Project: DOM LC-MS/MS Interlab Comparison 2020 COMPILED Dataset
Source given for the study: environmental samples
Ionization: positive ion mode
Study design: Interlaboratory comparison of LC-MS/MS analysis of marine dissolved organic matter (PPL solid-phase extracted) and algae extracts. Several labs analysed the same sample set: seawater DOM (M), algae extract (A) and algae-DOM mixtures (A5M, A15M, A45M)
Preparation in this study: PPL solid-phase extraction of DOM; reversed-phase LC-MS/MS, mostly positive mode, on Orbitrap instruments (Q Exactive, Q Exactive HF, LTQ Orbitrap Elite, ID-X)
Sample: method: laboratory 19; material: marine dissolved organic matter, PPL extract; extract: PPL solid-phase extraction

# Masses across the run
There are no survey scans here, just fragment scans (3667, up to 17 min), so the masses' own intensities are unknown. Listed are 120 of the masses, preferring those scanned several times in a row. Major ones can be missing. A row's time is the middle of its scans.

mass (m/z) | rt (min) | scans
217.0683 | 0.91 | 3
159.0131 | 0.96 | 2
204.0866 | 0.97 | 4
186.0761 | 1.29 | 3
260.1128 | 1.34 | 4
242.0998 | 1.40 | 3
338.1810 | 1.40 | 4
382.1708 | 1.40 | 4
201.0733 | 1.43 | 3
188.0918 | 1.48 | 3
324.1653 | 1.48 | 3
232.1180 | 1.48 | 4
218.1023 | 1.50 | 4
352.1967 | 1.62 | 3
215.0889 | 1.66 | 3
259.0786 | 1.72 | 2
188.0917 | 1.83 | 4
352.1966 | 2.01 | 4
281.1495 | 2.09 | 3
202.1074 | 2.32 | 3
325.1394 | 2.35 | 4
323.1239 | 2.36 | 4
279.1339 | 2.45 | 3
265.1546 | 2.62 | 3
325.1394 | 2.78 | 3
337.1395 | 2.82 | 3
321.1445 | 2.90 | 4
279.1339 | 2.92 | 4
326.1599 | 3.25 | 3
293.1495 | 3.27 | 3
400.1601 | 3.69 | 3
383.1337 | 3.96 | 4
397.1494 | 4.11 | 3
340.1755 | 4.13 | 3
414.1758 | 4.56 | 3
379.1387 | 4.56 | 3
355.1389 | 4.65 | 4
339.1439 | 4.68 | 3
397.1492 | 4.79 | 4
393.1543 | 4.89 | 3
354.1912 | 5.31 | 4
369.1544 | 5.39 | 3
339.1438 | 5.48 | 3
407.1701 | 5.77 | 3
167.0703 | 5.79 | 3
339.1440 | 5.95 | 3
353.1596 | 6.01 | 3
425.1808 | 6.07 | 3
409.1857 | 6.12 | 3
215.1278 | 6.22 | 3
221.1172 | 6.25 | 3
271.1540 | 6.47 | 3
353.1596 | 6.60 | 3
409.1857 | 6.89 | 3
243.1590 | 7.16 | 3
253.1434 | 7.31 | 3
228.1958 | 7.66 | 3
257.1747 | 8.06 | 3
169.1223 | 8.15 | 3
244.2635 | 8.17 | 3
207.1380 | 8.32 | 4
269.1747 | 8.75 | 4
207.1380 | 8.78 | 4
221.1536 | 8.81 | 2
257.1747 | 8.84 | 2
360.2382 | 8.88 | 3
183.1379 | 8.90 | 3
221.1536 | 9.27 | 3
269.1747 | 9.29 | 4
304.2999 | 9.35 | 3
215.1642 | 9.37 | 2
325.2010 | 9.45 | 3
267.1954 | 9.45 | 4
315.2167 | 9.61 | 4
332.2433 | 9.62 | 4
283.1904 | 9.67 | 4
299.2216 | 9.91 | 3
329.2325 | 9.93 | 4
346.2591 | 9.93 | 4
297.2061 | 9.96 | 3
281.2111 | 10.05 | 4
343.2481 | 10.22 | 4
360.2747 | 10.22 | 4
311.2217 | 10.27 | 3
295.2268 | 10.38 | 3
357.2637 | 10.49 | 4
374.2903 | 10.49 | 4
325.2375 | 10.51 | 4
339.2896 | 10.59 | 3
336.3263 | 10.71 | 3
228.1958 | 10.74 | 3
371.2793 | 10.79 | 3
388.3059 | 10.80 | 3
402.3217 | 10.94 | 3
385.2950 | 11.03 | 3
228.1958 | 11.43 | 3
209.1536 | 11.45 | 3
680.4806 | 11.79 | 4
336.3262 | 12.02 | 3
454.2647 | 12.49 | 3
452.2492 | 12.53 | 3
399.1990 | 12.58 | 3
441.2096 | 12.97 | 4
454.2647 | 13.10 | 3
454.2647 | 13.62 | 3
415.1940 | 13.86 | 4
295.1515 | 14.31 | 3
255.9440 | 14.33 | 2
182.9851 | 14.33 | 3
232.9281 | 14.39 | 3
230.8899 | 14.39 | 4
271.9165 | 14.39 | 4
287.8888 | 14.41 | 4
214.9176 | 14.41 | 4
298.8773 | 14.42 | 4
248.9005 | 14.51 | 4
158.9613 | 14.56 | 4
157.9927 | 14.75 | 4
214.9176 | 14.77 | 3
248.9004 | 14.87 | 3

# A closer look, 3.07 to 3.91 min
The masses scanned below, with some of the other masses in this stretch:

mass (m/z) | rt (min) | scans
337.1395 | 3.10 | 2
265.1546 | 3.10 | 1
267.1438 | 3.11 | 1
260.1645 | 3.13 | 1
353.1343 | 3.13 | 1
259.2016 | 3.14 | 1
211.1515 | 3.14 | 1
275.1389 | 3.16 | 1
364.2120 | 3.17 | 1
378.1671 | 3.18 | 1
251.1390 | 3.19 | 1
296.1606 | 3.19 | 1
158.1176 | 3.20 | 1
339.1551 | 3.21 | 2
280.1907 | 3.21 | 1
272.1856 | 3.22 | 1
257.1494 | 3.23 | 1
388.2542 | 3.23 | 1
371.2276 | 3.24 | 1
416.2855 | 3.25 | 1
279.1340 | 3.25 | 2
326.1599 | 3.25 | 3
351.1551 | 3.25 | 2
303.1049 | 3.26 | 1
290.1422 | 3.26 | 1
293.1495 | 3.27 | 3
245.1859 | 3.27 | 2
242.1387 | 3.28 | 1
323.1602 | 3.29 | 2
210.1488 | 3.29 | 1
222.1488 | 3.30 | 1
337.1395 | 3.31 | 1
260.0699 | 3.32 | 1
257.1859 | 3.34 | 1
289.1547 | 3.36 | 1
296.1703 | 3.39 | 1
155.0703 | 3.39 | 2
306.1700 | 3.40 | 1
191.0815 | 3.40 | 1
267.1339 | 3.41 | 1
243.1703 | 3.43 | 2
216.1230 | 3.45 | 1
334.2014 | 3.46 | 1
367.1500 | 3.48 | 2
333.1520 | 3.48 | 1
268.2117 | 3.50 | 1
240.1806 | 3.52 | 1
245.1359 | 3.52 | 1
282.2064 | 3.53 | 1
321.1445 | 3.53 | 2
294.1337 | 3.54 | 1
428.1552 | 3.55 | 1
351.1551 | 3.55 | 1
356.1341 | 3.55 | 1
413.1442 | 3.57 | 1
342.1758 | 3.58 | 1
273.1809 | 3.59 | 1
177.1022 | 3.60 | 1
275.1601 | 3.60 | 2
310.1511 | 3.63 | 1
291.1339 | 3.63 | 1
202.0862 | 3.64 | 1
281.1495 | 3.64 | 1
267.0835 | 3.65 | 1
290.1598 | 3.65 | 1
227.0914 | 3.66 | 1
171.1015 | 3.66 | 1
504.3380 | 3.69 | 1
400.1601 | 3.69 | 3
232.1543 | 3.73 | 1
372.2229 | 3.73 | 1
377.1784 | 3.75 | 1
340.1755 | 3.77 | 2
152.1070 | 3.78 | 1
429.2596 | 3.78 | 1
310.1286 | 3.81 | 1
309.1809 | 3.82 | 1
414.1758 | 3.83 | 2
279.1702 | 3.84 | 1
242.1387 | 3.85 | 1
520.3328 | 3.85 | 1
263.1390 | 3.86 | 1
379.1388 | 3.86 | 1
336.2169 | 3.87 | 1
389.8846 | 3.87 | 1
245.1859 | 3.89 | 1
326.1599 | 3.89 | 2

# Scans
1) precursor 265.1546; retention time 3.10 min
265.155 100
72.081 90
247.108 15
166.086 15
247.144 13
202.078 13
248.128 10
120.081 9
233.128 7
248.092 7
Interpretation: Ion C14H21N2O3+, likely [M+H]+ of C14H20N2O3; structure open.
Candidates for C14H20N2O3 [M+H]+, with the chance of each: Valylphenylalanine, CC(C)C(N)C(=O)NC(Cc1ccccc1)C(=O)O, p=19%; none of these, p=81%
Fragment ions: 72.081 C4H10N+ (loss of C10H11NO3); 120.081 C8H10N+ (loss of C6H11NO3); 166.086 C9H12NO2+ (loss of C5H9NO); 233.128 C13H17N2O2+ (loss of CH4O); 247.144 C14H19N2O2+ (loss of H2O); 248.128 C14H18NO3+ (loss of NH3); 265.155 precursor

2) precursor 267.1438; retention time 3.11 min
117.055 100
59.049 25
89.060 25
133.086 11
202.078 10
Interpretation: Ion C11H23O7+, likely [M+H]+ of C11H22O7; structure open. Likely class: Carboxylic acids and derivatives.
Candidates for C11H22O7 [M+H]+, with the chance of each: COC(=O)COCCOCCOCCOCCO, p=26%; none of these, p=74%
Fragment ions: 59.049 C3H7O+; 89.060 C4H9O2+ (loss of C7H14O5); 117.055 C5H9O3+ (loss of C6H14O4); 133.086 C6H13O3+ (loss of C5H10O4)

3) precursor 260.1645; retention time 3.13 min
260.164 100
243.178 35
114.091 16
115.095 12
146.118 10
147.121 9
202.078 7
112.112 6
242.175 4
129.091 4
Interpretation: The ion is C16H22NO2+. A better scan would help confirm this.

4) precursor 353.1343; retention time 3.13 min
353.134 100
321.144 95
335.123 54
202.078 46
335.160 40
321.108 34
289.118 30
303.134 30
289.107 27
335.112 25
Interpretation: Tentative composition C16H21N2O7+.
Fragment ions: 289.118 C15H17N2O4+ (loss of CH2O2 + H2O); 321.108 C15H17N2O6+ (loss of CH4O); 335.123 C16H19N2O6+ (loss of H2O); 353.134 precursor

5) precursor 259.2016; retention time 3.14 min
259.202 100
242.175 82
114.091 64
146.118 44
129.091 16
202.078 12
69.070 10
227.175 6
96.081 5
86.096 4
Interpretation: Ion C13H27N2O3+, likely [M+H]+ of C13H26N2O3; structure open. Likely class: Fatty Acyls.
Candidates for C13H26N2O3 [M+H]+, with the chance of each: methyl 6-(6-aminohexanoylamino)hexanoate, COC(=O)CCCCCNC(=O)CCCCCN (in silico), p=21%; none of these, p=79%
Fragment ions: 69.070 C5H9+ (loss of C8H18N2O3); 86.096 C5H12N+ (loss of C8H15NO3); 96.081 C6H10N+ (loss of C7H17NO3); 114.091 C6H12NO+ (loss of C7H15NO2); 129.091 C7H13O2+ (loss of C6H14N2O); 146.118 C7H16NO2+ (loss of C6H11NO); 227.175 C12H23N2O2+ (loss of CH4O); 242.175 C13H24NO3+ (loss of NH3); 259.202 precursor

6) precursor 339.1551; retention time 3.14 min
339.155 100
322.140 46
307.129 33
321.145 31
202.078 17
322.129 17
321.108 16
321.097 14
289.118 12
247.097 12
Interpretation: Ion C16H23N2O6+, likely [M+H]+ of C16H22N2O6; structure open.
Fragment ions: 247.097 C14H15O4+ (loss of C2H8N2O2); 289.118 C15H17N2O4+; 307.129 C15H19N2O5+ (loss of CH4O); 321.145 C16H21N2O5+ (loss of H2O); 322.129 C16H20NO6+ (loss of NH3); 339.155 precursor

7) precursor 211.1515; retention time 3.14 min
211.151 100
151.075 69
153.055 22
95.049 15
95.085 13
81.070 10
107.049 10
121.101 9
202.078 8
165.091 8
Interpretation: Tentative composition C13H23S+.

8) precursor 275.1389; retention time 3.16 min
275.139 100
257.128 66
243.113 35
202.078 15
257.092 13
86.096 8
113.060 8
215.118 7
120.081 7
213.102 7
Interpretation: Tentative composition C15H19N2O3+.
Fragment ions: 86.096 C5H12N+ (loss of C10H7NO3); 113.060 C6H9O2+ (loss of C9H10N2O); 120.081 C8H10N+ (loss of C7H9NO3); 213.102 C13H13N2O+ (loss of C2H6O2); 215.118 C13H15N2O+ (loss of C2H4O2); 243.113 C14H15N2O2+ (loss of CH4O); 257.128 C15H17N2O2+ (loss of H2O); 275.139 precursor

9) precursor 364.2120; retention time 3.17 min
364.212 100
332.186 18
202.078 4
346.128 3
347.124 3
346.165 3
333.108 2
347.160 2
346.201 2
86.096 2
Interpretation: Ion C20H30NO5+, likely [M+H]+ of C20H29NO5; structure open.
Fragment ions: 86.096 C5H12N+; 332.186 C19H26NO4+ (loss of CH4O); 346.201 C20H28NO4+ (loss of H2O); 364.212 precursor

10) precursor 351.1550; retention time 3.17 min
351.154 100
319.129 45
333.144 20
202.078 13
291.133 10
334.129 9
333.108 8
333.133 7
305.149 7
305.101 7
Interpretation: The ion is C17H23N2O6+.
Fragment ions: 291.133 C15H19N2O4+ (loss of C2H4O2); 305.101 C16H17O6+ (loss of CH6N2); 305.149 C16H21N2O4+ (loss of CH2O2); 319.129 C16H19N2O5+ (loss of CH4O); 333.144 C17H21N2O5+ (loss of H2O); 334.129 C17H20NO6+ (loss of NH3); 351.154 precursor

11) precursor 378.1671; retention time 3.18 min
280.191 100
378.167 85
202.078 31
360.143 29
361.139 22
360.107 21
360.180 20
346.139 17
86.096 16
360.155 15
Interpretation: Tentative composition C18H24N3O6+. Another ion of the same compound would help confirm this.

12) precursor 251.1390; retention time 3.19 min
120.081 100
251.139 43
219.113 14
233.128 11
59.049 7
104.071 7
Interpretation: Ion C13H19N2O3+, likely [M+H]+ of C13H18N2O3; structure open.
Candidates for C13H18N2O3 [M+H]+, with the chance of each: COC(=O)C(C)NC(=O)C(N)Cc1ccccc1, p=13%; none of these, p=87%
Fragment ions: 59.049 C3H7O+ (loss of C10H12N2O2); 104.071 C4H10NO2+ (loss of C9H9NO); 120.081 C8H10N+ (loss of C5H9NO3); 219.113 C12H15N2O2+ (loss of CH4O); 233.128 C13H17N2O2+ (loss of H2O); 251.139 precursor

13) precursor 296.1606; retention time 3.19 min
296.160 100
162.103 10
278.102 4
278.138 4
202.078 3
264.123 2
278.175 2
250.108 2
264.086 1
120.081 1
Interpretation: Tentative composition C14H22N3O4+.
Fragment ions: 120.081 C8H10N+ (loss of C6H12N2O4); 162.103 C9H12N3+ (loss of C5H10O4); 250.108 C13H16NO4+ (loss of CH6N2); 296.160 precursor

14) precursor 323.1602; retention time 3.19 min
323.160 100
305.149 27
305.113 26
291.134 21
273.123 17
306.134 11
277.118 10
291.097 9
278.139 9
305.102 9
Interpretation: The ion is C16H23N2O5+.
Fragment ions: 273.123 C15H17N2O3+; 277.118 C14H17N2O4+ (loss of C2H6O); 278.139 C15H20NO4+ (loss of CH3NO); 291.134 C15H19N2O4+ (loss of CH4O); 305.149 C16H21N2O4+ (loss of H2O); 306.134 C16H20NO5+ (loss of NH3); 323.160 precursor

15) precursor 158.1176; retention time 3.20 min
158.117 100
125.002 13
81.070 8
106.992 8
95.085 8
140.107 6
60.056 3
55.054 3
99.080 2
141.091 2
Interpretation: The ion is C8H16NO2+.
Fragment ions: 55.054 C4H7+ (loss of C4H9NO2); 81.070 C6H9+ (loss of C2H7NO2); 95.085 C7H11+ (loss of CH5NO2); 99.080 C6H11O+ (loss of C2H5NO); 140.107 C8H14NO+ (loss of H2O); 141.091 C8H13O2+ (loss of NH3); 158.117 precursor

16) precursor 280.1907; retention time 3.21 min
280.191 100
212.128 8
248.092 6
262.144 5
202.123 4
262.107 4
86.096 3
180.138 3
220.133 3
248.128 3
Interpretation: Tentative composition C16H26NO3+.
Fragment ions: 86.096 C5H12N+ (loss of C11H14O3); 180.138 C11H18NO+ (loss of C5H8O2); 202.123 C13H16NO+; 212.128 C11H18NO3+ (loss of C5H8); 220.133 C13H18NO2+ (loss of C3H8O); 280.191 precursor

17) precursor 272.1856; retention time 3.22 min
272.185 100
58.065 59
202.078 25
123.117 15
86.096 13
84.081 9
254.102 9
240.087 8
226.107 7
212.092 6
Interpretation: Ion C14H26NO4+, likely [M+H]+ of C14H25NO4; structure open.
Candidates for C14H25NO4 [M+H]+, with the chance of each: CC1(C)CC(OC(=O)CCCC(=O)O)CC(C)(C)N1, p=7%; COC(=O)CCC(=O)OC1CC(C)(C)NC(C)(C)C1, p=5%; none of these, p=88%
Fragment ions: 58.065 C3H8N+; 84.081 C5H10N+ (loss of C9H16O4); 86.096 C5H12N+ (loss of C9H14O4); 123.117 C9H15+ (loss of C5H11NO4); 272.185 precursor

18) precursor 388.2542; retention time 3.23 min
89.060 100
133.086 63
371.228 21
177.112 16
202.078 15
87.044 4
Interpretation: [M+NH4]+ of C16H34O9: Octaethylene glycol, OCCOCCOCCOCCOCCOCCOCCOCCO.
Candidates for C16H34O9 [M+NH4]+, with the chance of each: Octaethylene glycol, OCCOCCOCCOCCOCCOCCOCCOCCO, p=90%; none of these, p=10%
Fragment ions: 87.044 C4H7O2+; 89.060 C4H9O2+ from *CCOCCO; 133.086 C6H13O3+ from *CCOCCOCCO; 177.112 C8H17O4+ from *CCOCCOCCOCCO; 371.228 C16H35O9+ (loss of NH3)

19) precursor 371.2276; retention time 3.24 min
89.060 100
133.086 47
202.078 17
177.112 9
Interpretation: Appears at about the same time as scan 18, and together they fit one molecule, C16H34O9, as [M+NH4]+ there and [M+H]+ here. [M+H]+ of C16H34O9: Octaethylene glycol, OCCOCCOCCOCCOCCOCCOCCOCCO.
Candidates for C16H34O9 [M+H]+, with the chance of each: Octaethylene glycol, OCCOCCOCCOCCOCCOCCOCCOCCO, p=91%; none of these, p=9%
Fragment ions: 89.060 C4H9O2+ from *CCOCCO; 133.086 C6H13O3+ from *CCOCCOCCO; 177.112 C8H17O4+ from *CCOCCOCCOCCO

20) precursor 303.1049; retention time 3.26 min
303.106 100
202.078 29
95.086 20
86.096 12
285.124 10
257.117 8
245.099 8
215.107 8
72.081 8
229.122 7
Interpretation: Probably not a sample metabolite as such: calcium adduct ion, CaC11H23N2O3S+.

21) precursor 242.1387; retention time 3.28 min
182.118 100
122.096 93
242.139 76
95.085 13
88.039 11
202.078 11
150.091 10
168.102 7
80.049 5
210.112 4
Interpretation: [M+H]+ of C12H19NO4; best candidate, uncertain: C=C(C)C1CNC(C(=O)OC)C1CC(=O)OC.
Candidates for C12H19NO4 [M+H]+, with the chance of each: C=C(C)C1CNC(C(=O)OC)C1CC(=O)OC, p=51%; none of these, p=49%
Fragment ions: 80.049 C5H6N+ (loss of C7H14O4); 88.039 C3H6NO2+ (loss of C9H14O2); 95.085 C7H11+ (loss of C5H9NO4); 122.096 C8H12N+ (loss of C4H8O4); 150.091 C9H12NO+ (loss of C3H8O3); 168.102 C9H14NO2+ (loss of C3H6O2); 182.118 C10H16NO2+ (loss of C2H4O2); 210.112 C11H16NO3+ (loss of CH4O); 242.139 precursor

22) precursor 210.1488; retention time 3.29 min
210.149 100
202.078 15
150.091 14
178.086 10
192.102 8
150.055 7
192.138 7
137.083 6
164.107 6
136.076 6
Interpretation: Tentative composition C12H20NO2+.
Fragment ions: 136.076 C8H10NO+ (loss of C4H10O); 137.083 C8H11NO+•; 150.091 C9H12NO+ (loss of C3H8O); 164.107 C10H14NO+ (loss of C2H6O); 192.138 C12H18NO+ (loss of H2O); 210.149 precursor

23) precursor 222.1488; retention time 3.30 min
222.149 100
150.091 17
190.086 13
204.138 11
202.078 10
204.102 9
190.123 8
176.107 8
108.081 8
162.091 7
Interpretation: The ion is C13H20NO2+. A better scan would help confirm this.
Fragment ions: 108.081 C7H10N+ (loss of C6H10O2); 150.091 C9H12NO+ (loss of C4H8O); 162.091 C10H12NO+ (loss of C3H8O); 176.107 C11H14NO+ (loss of C2H6O); 190.123 C12H16NO+ (loss of CH4O); 204.138 C13H18NO+ (loss of H2O); 222.149 precursor

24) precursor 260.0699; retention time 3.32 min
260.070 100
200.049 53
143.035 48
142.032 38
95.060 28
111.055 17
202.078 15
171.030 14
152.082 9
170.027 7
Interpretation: Ion C9H14N3O4S+, likely [M+H]+ of C9H13N3O4S; structure open.
Fragment ions: 95.060 C5H7N2+ (loss of C4H7NO4S); 111.055 C5H7N2O+ (loss of C4H7NO3S); 142.032 C6H8NOS+ (loss of C3H6N2O3); 152.082 C7H10N3O+ (loss of C2H4O3S); 170.027 C7H8NO2S+ (loss of C2H6N2O2); 200.049 C7H10N3O2S+ (loss of C2H4O2); 260.070 precursor

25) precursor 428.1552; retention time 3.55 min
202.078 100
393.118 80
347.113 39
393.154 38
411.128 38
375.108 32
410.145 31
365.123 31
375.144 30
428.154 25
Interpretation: The ion is C19H26NO10+.
Fragment ions: 347.113 C18H19O7+; 365.123 C18H21O8+ (loss of CH5NO2); 375.108 C19H19O8+ (loss of 2 H2O + NH3); 393.118 C19H21O9+ (loss of H2O + NH3); 410.145 C19H24NO9+ (loss of H2O); 411.128 C19H23O10+ (loss of NH3); 428.154 precursor

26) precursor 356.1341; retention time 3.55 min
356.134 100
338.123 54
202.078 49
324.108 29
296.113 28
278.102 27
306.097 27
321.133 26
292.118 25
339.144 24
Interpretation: The ion is best explained as C16H22NO8+.
Fragment ions: 278.102 C14H16NO5+ (loss of C2H6O3); 292.118 C15H18NO5+ (loss of CH2O2 + H2O); 296.113 C14H18NO6+ (loss of C2H4O2); 306.097 C15H16NO6+; 324.108 C15H18NO7+ (loss of CH4O); 338.123 C16H20NO7+ (loss of H2O); 356.134 precursor

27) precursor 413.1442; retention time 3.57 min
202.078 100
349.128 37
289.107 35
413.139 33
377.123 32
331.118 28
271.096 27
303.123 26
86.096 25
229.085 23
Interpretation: Best formula C19H24O10 as [M+H]+; not identified further.
Fragment ions: 229.085 C14H13O3+ (loss of C5H12O7); 271.096 C16H15O4+; 289.107 C16H17O5+ (loss of C3H8O5); 303.123 C17H19O5+ (loss of C2H6O5); 331.118 C18H19O6+; 349.128 C18H21O7+ (loss of CH2O2 + H2O); 377.123 C19H21O8+ (loss of 2 H2O)

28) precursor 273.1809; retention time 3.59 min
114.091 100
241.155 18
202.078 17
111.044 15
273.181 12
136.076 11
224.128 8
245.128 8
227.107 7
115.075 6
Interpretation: Ion C13H25N2O4+, likely [M+H]+ of C13H24N2O4; structure open.
Fragment ions: 111.044 C6H7O2+ (loss of C7H18N2O2); 114.091 C6H12NO+ (loss of C7H13NO3); 115.075 C6H11O2+ (loss of C7H14N2O2); 136.076 C8H10NO+; 224.128 C12H18NO3+; 241.155 C12H21N2O3+ (loss of CH4O); 273.181 precursor

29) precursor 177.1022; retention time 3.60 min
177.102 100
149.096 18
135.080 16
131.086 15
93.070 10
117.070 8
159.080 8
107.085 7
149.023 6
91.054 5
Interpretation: The ion is C10H13N2O+.
Fragment ions: 91.054 C7H7+ (loss of C3H6N2O); 93.070 C7H9+ (loss of C3H4N2O); 107.085 C8H11+ (loss of C2H2N2O); 117.070 C9H9+ (loss of CH4N2O); 135.080 C9H11O+ (loss of CH2N2); 177.102 precursor

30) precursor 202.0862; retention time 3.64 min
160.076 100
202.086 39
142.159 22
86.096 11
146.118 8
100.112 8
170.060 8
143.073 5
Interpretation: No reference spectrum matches. Tentative formulas, best first: C12H12NO2+, score 0.81. If C12H12NO2+: fragments: 170.060 C11H8NO+, 160.076 C10H10NO+. Neutral losses: C2H2O to 160.076.

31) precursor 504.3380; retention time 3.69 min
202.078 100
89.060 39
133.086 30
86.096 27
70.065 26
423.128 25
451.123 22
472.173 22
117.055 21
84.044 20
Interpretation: Tentative composition C22H50NO11+. This spectrum alone may not be enough to confirm it.
Fragment ions: 89.060 C4H9O2+; 117.055 C5H9O3+; 133.086 C6H13O3+

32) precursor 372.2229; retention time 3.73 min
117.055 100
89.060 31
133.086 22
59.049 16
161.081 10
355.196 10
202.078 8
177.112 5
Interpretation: Likely COC(=O)COCCOCCOCCOCCOCCOCCO (C15H30O9, [M+NH4]+). Likely class: Carboxylic acids and derivatives.
Candidates for C15H30O9 [M+NH4]+, with the chance of each: COC(=O)COCCOCCOCCOCCOCCOCCO, p=73%; O=C(O)CCOCCOCCOCCOCCOCCOCCO, p=5%; none of these, p=22%
Fragment ions: 59.049 C3H7O+; 89.060 C4H9O2+ from *CCOCCO; 117.055 C5H9O3+; 133.086 C6H13O3+ from *CCOCCOCCO; 161.081 C7H13O4+; 177.112 C8H17O4+ from *CCOCCOCCOCCO; 355.196 C15H31O9+ (loss of NH3)

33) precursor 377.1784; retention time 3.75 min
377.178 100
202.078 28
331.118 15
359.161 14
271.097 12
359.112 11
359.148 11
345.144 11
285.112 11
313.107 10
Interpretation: Appears at about the same time as scan 32, and the two masses fit one molecule, C15H30O9, as [M+NH4]+ there and [M+Na]+ here. So this ion is probably C15H30NaO9+.

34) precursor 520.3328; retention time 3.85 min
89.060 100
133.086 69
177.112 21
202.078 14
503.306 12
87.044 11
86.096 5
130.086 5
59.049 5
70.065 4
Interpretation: The ion is C22H50NO12+.
Fragment ions: 59.049 C3H7O+; 87.044 C4H7O2+; 89.060 C4H9O2+; 133.086 C6H13O3+; 177.112 C8H17O4+; 503.306 C22H47O12+ (loss of NH3)

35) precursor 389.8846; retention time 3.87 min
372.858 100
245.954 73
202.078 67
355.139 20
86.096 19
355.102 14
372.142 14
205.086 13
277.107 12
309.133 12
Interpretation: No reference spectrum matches. Formula: undetermined. Neutral losses: NH3 to 372.858. By mass alone: 86.096 C5H12N+. Often a marker: 86.096 (leucine or isoleucine immonium); isomers are possible.

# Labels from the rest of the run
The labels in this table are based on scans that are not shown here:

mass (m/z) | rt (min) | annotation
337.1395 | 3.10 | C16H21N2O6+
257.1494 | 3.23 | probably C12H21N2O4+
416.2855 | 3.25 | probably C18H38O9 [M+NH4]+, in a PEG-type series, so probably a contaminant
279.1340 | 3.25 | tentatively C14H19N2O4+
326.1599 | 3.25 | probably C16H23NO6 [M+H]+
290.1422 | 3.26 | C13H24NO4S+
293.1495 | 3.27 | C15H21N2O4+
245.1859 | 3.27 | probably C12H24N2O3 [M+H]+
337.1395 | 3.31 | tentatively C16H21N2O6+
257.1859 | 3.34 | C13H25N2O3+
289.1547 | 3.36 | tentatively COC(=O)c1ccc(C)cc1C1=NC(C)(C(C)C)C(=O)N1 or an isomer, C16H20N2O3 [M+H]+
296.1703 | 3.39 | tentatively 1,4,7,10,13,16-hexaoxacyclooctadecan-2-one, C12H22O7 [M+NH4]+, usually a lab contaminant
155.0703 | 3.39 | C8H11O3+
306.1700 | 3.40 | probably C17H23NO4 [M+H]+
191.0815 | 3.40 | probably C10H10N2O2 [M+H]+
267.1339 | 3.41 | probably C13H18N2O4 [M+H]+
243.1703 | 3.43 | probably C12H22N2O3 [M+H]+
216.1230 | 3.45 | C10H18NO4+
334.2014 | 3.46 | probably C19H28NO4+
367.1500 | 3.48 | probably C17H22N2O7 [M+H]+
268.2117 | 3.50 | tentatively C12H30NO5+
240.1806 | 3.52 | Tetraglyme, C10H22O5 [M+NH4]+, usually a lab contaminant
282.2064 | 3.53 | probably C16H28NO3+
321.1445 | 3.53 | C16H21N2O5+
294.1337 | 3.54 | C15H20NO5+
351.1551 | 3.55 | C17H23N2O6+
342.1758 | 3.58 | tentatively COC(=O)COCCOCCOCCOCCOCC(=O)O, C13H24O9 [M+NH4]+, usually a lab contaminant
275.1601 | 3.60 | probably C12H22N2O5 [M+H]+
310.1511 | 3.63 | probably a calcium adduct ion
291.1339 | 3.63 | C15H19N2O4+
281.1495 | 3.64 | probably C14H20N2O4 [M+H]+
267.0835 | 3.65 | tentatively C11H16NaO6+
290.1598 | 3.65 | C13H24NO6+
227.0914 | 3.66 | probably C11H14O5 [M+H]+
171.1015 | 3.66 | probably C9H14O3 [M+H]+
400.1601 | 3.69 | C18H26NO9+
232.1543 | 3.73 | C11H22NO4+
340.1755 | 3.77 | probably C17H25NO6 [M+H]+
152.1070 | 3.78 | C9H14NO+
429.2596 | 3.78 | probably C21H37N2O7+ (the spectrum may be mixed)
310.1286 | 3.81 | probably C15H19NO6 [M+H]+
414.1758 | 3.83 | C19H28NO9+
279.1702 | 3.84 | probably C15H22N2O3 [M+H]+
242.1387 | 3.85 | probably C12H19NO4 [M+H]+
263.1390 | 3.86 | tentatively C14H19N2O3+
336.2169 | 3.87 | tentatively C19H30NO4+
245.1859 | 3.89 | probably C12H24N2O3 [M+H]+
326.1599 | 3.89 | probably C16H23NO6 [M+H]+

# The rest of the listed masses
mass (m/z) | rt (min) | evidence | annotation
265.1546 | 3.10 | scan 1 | probably C14H20N2O3 [M+H]+
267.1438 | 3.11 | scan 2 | probably C11H22O7 [M+H]+
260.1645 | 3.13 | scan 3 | probably C16H22NO2+
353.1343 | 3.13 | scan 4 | tentatively C16H21N2O7+
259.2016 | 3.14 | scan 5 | probably C13H26N2O3 [M+H]+
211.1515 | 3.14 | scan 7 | tentatively C13H23S+
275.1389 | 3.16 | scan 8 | tentatively C15H19N2O3+
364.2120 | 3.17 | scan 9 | probably C20H29NO5 [M+H]+
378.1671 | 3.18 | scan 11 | tentatively C18H24N3O6+
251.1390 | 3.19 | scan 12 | probably C13H18N2O3 [M+H]+
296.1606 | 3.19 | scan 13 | tentatively C14H22N3O4+
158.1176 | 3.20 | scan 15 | C8H16NO2+
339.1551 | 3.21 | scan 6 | probably C16H22N2O6 [M+H]+
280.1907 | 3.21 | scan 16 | tentatively C16H26NO3+
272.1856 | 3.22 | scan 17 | probably C14H25NO4 [M+H]+
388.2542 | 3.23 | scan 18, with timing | probably [M+NH4]+ of the molecule that gives 371.2276 (Octaethylene glycol), usually a lab contaminant
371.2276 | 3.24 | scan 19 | Octaethylene glycol, C16H34O9 [M+H]+, usually a lab contaminant
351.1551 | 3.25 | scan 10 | C17H23N2O6+
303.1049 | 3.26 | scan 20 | probably a calcium adduct ion
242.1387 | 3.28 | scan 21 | tentatively C=C(C)C1CNC(C(=O)OC)C1CC(=O)OC, C12H19NO4 [M+H]+
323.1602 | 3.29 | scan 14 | C16H23N2O5+
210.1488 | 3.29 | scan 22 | tentatively C12H20NO2+
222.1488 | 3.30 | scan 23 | probably C13H20NO2+
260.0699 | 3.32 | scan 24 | probably C9H13N3O4S [M+H]+
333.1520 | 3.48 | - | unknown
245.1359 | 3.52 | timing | probably [M+Na]+ of the molecule that gives 240.1806 (Tetraglyme), usually a lab contaminant
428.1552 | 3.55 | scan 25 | C19H26NO10+
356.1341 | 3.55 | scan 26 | C16H22NO8+
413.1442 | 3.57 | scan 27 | probably C19H24O10 [M+H]+
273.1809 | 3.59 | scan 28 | probably C13H24N2O4 [M+H]+
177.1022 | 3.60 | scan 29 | C10H13N2O+
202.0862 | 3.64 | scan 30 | unknown
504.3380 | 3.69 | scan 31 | tentatively C22H50NO11+, in a PEG-type series, so probably a contaminant
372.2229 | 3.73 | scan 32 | likely COC(=O)COCCOCCOCCOCCOCCOCCO, C15H30O9 [M+NH4]+, usually a lab contaminant
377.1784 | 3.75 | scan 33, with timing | probably [M+Na]+ of the molecule that gives 372.2229 (likely COC(=O)COCCOCCOCCOCCOCCOCCO), usually a lab contaminant
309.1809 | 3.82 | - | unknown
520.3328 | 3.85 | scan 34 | C22H50NO12+
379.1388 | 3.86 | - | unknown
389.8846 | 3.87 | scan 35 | unknown

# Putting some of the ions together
- At 3.24 min, 2 masses probably come from one molecule, Octaethylene glycol (C16H34O9), usually a lab contaminant: 371.2276 [M+H]+ and 388.2542 [M+NH4]+.
- At 3.52 min, 2 masses probably come from one molecule, Tetraglyme (C10H22O5), usually a lab contaminant: 240.1806 [M+NH4]+ and 245.1359 [M+Na]+.
- At 3.73 min, 2 masses probably come from one molecule, likely COC(=O)COCCOCCOCCOCCOCCOCCO (C15H30O9), usually a lab contaminant: 372.2229 [M+NH4]+ and 377.1784 [M+Na]+.